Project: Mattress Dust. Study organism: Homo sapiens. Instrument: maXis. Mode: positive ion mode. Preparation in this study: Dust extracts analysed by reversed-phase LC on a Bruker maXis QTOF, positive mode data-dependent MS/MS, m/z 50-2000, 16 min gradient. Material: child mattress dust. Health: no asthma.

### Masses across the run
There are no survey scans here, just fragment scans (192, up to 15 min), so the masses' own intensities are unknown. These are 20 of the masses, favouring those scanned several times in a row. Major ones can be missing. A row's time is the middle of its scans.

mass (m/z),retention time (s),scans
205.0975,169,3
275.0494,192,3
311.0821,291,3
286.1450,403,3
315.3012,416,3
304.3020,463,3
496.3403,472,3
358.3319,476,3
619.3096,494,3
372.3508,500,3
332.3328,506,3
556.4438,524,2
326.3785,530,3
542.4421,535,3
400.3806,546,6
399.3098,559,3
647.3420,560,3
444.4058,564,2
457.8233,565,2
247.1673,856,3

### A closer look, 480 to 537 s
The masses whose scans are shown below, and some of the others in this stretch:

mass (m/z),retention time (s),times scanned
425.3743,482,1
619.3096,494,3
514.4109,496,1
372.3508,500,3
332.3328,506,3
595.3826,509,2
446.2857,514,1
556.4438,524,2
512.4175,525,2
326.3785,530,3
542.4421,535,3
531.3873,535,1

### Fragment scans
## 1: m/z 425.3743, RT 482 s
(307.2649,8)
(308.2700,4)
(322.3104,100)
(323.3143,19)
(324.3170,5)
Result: [M+H]+ of C25H48N2O3; a weak lead is CCCCCCCCC=CCCCCCCCC(=O)NCCC[N+](C)(C)CC(=O)[O-] or something close to it. (p = 0.69).
Peak assignments: m/z 322.3104 C21H40NO+ | m/z 307.2649 C20H35O2+

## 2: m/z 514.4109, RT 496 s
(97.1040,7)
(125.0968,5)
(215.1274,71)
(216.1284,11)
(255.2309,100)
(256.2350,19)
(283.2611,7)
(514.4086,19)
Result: Best ion formula, uncertain: C29H56NO6+. (p = 0.74).
Peak assignments: m/z 514.4086 C29H56NO6+ precursor | m/z 283.2611 C18H35O2+ | m/z 255.2309 C16H31O2+ | m/z 215.1274 C11H19O4+ | m/z 125.0968 C8H13O+

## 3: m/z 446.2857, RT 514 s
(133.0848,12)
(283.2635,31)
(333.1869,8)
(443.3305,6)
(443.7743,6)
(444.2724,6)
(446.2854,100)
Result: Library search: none. Tentative formulas, best first: C26H40NO5+, score 0.11.

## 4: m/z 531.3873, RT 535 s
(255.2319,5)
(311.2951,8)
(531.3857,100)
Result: Ion C27H56NaO8+, likely [M+Na]+ of C27H56O8; structure open. (p = 0.90). Likely class: Organooxygen compounds. This ion alone may not settle the call.
Peak assignments: m/z 531.3857 C27H56NaO8+ precursor | m/z 311.2951 C20H39O2+ | m/z 255.2319 C16H31O2+

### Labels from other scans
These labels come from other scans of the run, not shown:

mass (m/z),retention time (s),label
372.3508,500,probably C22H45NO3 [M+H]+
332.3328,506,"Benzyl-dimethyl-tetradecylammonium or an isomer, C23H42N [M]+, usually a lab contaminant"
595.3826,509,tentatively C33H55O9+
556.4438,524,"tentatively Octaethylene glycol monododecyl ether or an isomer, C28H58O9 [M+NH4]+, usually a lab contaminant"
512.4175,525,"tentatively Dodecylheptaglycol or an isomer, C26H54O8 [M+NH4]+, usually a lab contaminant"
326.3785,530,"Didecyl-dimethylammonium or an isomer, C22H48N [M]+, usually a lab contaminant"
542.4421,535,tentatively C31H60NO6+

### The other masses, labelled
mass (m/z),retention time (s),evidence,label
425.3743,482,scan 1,"tentatively CCCCCCCCC=CCCCCCCCC(=O)NCCC[N+](C)(C)CC(=O)[O-] or an isomer, C25H48N2O3 [M+H]+, usually a lab contaminant"
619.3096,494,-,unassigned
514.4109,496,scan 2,tentatively C29H56NO6+
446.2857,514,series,"likely an ethoxylated polymer, one of a series with steps of C2H4O"
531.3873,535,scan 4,probably C27H56O8 [M+Na]+